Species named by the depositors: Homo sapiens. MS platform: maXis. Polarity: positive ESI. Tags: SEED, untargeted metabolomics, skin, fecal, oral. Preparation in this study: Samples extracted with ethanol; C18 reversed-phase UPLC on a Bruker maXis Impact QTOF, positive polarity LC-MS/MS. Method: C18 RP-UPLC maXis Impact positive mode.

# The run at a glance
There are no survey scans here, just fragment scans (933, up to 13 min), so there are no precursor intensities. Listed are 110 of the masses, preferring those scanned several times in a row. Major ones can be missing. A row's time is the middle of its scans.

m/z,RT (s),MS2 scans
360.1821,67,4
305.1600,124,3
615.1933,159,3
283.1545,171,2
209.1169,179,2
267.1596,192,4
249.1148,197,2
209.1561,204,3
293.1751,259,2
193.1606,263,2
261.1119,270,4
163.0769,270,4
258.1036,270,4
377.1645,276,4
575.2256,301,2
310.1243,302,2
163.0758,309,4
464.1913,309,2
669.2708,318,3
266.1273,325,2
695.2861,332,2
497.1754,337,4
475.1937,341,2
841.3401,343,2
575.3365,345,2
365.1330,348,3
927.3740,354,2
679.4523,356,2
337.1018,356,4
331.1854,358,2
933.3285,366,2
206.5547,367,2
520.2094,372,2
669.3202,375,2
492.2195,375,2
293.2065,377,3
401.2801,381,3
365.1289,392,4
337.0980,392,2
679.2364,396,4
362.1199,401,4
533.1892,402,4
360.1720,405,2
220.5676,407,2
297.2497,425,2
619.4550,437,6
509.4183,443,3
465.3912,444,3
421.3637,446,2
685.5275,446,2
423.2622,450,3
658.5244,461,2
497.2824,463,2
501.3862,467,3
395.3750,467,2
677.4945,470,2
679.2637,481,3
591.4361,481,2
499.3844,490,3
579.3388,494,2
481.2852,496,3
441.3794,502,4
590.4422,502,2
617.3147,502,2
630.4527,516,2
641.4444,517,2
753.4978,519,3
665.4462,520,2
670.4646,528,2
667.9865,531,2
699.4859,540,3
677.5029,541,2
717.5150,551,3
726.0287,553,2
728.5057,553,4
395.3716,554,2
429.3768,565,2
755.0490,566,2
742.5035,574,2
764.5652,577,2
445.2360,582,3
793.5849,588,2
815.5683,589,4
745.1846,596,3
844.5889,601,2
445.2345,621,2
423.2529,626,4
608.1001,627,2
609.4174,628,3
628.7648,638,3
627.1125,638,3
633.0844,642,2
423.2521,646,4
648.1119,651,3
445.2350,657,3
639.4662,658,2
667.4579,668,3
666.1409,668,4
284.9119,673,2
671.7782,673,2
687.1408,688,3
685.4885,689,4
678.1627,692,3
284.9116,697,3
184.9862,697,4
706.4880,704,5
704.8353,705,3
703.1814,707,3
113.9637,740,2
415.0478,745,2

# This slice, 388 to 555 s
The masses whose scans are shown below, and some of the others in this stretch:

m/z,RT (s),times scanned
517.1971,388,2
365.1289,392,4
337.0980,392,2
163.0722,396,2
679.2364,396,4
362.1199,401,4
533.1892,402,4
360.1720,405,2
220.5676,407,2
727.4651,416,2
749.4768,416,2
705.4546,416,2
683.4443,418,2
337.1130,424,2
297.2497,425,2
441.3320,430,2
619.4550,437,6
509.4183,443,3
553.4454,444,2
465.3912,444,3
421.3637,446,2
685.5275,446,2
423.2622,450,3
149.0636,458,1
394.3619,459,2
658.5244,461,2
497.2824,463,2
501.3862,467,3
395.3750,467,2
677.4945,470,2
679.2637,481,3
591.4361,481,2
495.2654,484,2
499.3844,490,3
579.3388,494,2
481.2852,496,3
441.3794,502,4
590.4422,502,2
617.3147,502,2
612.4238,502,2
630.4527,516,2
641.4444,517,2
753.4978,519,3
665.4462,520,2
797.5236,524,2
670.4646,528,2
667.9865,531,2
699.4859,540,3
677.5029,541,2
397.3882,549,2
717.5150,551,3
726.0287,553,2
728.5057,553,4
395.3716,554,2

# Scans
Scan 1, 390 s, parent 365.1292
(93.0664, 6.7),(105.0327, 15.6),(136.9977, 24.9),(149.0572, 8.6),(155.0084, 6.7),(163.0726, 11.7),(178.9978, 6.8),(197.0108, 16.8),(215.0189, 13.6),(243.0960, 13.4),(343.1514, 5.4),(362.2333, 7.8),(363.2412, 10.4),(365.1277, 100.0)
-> Formula candidates: C16H21N4O4S+, score 0.15.

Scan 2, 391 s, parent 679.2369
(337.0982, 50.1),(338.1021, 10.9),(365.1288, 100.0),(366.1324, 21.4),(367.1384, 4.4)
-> Formula candidates: C34H40NaO13+, score 0.09.

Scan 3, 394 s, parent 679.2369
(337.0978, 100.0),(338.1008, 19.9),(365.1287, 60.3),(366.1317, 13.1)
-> Formula candidates: C36H39O13+, score 0.12.

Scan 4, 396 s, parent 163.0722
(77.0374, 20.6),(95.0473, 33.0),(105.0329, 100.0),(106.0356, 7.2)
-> Not annotated.

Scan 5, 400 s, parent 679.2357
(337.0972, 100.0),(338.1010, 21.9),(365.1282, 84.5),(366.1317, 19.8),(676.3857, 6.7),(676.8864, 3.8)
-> Formula candidates: C36H39O13+, score 0.09.

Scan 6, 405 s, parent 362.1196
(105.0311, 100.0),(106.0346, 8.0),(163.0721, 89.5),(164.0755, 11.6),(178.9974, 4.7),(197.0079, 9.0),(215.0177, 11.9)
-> Formula candidates: C17H20N3O4S+, score 0.09.

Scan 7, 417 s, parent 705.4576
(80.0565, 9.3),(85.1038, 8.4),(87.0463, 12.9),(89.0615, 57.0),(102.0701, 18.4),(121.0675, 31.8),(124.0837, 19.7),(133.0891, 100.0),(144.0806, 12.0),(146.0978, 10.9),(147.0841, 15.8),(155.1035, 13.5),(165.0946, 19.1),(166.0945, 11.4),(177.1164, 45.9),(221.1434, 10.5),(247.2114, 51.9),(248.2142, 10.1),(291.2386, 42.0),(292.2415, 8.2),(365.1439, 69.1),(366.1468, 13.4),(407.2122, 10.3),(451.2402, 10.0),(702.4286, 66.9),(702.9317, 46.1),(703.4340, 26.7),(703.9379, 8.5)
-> By mass alone: 89.0615 C4H9O2+. Often a marker: 89.0615 (polyethylene glycol unit); isomers are possible.

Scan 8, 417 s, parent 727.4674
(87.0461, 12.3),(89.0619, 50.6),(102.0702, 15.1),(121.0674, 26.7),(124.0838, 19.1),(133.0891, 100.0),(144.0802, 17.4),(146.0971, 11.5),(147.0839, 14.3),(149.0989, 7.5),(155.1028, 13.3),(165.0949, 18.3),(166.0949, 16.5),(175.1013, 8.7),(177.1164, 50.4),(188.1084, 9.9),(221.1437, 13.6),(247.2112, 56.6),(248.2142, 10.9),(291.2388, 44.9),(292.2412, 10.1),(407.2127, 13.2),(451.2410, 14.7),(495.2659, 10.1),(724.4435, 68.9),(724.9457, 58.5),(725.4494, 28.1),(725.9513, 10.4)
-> By mass alone: 87.0461 C4H7O2+.

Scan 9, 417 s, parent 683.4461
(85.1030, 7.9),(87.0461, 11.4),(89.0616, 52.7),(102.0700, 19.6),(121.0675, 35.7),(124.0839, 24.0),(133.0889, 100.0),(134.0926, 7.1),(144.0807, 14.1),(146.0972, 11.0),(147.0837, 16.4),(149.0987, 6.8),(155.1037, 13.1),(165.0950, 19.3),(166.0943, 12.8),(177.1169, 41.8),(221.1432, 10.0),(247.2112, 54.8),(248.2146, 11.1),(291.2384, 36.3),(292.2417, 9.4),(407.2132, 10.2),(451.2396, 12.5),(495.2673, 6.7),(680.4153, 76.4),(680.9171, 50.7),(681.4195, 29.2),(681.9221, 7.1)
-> By mass alone: 89.0616 C4H9O2+, 85.1030 C6H13+. Often a marker: 89.0616 (polyethylene glycol unit); isomers are possible.

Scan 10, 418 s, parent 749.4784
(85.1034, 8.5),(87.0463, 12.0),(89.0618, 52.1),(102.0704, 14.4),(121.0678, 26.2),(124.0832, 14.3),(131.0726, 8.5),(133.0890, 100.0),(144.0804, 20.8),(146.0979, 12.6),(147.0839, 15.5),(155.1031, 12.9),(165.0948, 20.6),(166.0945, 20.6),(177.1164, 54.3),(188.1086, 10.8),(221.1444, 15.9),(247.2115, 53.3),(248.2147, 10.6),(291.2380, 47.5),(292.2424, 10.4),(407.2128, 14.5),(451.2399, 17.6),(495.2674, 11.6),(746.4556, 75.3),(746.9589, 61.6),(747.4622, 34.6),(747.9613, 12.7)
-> By mass alone: 89.0618 C4H9O2+. Often a marker: 89.0618 (polyethylene glycol unit); isomers are possible.

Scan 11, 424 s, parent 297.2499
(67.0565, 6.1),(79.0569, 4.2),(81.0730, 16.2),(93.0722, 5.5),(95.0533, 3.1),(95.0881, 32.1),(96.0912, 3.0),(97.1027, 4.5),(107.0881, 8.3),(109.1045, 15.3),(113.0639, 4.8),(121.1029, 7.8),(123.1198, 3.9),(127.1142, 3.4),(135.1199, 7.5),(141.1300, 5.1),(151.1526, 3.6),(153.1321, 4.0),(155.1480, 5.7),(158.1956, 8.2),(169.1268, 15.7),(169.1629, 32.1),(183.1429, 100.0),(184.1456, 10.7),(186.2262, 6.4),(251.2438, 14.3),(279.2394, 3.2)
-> Precursor loses CH2O2 to 251.2438.

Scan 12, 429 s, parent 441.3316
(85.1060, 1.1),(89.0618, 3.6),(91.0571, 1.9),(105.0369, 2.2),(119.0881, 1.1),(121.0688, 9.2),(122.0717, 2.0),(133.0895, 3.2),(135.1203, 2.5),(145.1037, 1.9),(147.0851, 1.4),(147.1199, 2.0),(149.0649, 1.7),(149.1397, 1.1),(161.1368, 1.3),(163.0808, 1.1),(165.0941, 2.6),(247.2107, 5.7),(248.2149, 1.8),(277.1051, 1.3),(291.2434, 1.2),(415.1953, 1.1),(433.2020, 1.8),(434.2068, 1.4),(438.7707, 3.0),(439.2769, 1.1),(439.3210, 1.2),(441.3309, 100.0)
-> Tentative composition C24H45N2O5+. A better scan would help confirm this.

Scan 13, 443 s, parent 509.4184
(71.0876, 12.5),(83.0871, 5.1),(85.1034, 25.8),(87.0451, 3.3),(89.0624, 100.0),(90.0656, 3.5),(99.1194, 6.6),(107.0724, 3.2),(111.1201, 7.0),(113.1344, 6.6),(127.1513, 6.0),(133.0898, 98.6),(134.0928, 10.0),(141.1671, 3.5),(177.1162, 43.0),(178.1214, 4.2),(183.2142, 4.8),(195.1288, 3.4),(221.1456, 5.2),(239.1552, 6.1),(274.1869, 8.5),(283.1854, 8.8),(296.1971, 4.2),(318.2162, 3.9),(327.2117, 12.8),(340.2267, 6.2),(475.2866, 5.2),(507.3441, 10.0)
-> By mass alone: 113.1344 C8H17+, 83.0871 C6H11+, 71.0876 C5H11+.

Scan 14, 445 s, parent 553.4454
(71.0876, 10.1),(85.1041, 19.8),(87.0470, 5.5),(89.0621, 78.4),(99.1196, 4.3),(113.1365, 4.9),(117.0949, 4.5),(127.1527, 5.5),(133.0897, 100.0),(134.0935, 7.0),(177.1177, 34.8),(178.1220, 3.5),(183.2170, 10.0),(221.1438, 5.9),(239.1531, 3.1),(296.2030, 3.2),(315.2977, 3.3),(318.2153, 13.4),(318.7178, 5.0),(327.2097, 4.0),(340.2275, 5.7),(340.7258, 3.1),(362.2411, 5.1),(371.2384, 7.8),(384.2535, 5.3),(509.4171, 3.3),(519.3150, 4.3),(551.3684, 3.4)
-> Tentative composition C28H61N2O8+. Another ion of the same compound would help confirm this. Some main peaks are unassigned, so the spectrum may be mixed.

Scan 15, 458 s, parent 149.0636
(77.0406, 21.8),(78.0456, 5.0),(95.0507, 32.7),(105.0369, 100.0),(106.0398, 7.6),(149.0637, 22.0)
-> Formula candidates: C6H13O2S+, score 0.55.

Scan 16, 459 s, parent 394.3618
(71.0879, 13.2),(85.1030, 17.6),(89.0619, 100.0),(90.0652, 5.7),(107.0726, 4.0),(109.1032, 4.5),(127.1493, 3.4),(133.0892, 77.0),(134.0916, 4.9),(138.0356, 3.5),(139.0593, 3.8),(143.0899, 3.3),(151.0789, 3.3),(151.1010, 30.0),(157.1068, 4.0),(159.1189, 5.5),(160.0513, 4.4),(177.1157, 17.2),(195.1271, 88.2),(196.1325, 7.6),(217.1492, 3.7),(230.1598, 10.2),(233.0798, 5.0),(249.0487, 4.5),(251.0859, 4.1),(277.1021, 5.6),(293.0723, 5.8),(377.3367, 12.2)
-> Precursor loses NH3 to 377.3367. By mass alone: 85.1030 C6H13+.

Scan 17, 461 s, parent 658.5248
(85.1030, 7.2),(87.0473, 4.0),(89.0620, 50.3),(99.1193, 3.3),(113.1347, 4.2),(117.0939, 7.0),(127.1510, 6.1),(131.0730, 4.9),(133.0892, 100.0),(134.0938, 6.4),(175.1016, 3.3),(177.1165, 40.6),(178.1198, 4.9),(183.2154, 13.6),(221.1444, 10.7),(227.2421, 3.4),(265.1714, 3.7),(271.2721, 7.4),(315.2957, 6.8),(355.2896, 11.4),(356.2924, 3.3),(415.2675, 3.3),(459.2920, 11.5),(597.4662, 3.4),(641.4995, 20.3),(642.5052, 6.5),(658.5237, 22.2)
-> Precursor loses NH3 to 641.4995. Tentative composition C37H72NO8+. The call may need more than this one scan. Confidence 0.51.

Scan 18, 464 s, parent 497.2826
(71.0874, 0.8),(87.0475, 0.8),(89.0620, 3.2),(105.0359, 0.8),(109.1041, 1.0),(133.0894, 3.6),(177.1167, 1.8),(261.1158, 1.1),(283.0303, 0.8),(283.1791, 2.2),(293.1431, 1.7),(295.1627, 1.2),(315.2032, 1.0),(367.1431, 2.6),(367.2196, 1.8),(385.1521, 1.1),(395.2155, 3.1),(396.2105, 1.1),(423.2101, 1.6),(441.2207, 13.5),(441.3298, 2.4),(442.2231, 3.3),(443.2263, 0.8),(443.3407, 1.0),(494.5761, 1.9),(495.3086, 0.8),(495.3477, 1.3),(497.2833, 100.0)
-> Precursor loses C4H8 to 441.2207. By mass alone: 71.0874 C5H11+.

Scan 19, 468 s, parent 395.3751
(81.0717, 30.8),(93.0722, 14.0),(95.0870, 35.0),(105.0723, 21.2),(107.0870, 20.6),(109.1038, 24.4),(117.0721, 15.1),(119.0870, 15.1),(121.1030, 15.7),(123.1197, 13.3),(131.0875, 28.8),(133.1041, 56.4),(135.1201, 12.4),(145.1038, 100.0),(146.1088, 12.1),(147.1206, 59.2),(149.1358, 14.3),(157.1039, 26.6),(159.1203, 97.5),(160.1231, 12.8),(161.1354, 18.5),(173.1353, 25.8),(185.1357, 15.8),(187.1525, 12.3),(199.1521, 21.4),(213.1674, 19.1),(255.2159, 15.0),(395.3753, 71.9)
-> By mass alone: 121.1030 C9H13+, 107.0870 C8H11+, 95.0870 C7H11+, 81.0717 C6H9+.

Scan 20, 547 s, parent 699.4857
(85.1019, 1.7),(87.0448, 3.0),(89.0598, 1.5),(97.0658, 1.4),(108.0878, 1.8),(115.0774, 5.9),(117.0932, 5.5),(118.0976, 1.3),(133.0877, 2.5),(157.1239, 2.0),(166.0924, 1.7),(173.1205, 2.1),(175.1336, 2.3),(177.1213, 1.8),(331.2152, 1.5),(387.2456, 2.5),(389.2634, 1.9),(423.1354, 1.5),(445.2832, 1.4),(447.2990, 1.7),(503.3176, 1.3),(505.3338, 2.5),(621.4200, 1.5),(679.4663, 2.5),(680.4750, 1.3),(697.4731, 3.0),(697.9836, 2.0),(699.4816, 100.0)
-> Tentatively the lipid PC 30:4 (C38H68NO8P, [M+H]+). The selected precursor is its M+1 isotope peak. Confidence 0.66.

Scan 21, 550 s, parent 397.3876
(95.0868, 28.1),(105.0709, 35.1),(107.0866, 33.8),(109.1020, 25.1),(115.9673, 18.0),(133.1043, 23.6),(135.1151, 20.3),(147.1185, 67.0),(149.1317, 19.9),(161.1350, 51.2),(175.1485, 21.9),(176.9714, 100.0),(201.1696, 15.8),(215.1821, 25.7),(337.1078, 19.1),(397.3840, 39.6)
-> Tentative composition C29H49+. A better scan would help confirm this. Confidence 0.84.

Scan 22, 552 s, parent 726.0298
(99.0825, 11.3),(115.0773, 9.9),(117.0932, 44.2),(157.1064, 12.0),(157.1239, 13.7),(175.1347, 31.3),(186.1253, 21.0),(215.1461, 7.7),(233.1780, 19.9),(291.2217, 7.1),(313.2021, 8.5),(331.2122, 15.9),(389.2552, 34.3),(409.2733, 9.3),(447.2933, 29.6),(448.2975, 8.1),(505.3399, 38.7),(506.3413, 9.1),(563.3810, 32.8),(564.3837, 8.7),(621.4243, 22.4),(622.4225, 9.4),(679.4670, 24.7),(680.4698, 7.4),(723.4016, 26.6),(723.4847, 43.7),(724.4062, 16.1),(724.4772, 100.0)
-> By mass alone: 115.0773 C6H11O2+, 99.0825 C6H11O+.

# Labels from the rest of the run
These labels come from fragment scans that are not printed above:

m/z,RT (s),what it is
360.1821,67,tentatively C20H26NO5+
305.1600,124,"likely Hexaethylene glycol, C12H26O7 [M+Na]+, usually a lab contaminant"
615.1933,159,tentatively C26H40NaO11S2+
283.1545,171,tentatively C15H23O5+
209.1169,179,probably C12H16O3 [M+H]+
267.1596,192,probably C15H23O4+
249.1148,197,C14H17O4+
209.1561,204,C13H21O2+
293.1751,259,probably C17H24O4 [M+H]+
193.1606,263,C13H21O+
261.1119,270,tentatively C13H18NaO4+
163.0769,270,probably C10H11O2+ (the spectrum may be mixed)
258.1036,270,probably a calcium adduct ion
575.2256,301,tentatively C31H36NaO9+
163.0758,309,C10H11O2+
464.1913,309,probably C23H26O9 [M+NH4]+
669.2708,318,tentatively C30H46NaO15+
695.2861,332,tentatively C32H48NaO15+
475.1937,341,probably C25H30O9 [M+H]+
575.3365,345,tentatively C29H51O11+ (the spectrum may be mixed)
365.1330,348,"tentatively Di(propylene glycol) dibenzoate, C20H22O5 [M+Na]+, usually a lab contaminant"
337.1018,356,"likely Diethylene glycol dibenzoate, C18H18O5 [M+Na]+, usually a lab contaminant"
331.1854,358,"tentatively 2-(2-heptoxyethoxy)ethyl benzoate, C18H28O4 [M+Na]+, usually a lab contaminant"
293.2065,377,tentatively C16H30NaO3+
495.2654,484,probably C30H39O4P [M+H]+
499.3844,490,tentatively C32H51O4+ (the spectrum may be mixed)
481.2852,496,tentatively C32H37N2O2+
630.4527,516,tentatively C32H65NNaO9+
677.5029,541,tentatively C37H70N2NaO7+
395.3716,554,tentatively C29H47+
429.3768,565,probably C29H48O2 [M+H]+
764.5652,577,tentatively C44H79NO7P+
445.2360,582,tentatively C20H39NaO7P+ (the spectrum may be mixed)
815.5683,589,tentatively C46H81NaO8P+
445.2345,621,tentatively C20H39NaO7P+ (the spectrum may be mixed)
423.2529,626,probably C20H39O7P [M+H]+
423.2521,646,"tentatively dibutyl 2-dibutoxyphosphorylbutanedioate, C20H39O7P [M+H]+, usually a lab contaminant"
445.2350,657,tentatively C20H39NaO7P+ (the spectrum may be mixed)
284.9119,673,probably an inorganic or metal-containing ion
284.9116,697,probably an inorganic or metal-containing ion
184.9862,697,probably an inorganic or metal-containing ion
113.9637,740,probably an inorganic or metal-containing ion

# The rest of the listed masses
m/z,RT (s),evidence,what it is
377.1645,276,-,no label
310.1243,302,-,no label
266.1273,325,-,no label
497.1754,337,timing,probably [M+Na]+ of the molecule that gives 475.1937 (C25H30O9)
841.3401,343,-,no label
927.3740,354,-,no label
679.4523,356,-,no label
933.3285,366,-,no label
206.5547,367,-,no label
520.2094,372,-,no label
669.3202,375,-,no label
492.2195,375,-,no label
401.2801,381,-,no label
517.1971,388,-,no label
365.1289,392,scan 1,no label
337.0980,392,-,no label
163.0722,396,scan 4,no label
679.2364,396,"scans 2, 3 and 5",no label
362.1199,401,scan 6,no label
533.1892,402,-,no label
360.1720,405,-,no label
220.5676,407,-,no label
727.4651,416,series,"likely an ethoxylated polymer, in a series with steps of C2H4O"
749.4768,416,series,"likely an ethoxylated polymer, in a series with steps of C2H4O"
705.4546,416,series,"likely an ethoxylated polymer, in a series with steps of C2H4O"
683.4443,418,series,"likely an ethoxylated polymer, in a series with steps of C2H4O"
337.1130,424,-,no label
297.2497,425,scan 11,no label
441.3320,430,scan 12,tentatively C24H45N2O5+
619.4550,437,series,"likely an ethoxylated polymer, in a series with steps of C2H4O"
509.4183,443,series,"likely an ethoxylated polymer, in a series with steps of C2H4O"
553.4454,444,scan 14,tentatively C28H61N2O8+ (the spectrum may be mixed)
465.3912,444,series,"likely an ethoxylated polymer, in a series with steps of C2H4O"
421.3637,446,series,"likely an ethoxylated polymer, in a series with steps of C2H4O"
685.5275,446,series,"likely an ethoxylated polymer, in a series with steps of C2H4O"
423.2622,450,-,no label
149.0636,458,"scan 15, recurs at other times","no label (perhaps background, or a peak's tail)"
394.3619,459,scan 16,no label
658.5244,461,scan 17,tentatively C37H72NO8+
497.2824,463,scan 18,no label
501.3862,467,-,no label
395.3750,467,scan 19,no label
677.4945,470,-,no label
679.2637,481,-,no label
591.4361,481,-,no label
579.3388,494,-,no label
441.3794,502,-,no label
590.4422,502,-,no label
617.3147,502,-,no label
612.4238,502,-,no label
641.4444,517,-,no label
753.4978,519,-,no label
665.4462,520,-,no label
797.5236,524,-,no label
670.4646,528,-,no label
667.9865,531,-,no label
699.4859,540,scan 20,perhaps an isotope peak of C38H69NO8P+
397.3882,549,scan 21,tentatively C29H49+
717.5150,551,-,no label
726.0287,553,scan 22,no label
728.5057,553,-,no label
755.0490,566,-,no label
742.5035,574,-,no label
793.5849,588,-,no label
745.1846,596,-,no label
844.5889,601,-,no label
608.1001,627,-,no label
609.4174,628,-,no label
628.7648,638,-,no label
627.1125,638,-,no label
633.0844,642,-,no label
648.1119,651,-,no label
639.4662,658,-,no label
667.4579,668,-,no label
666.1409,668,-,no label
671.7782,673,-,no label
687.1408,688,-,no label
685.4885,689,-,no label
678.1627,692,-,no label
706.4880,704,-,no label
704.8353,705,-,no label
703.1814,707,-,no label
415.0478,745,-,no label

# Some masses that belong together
- At 341 s, 2 masses probably come from one molecule, C25H30O9: 475.1937 [M+H]+ and 497.1754 [M+Na]+.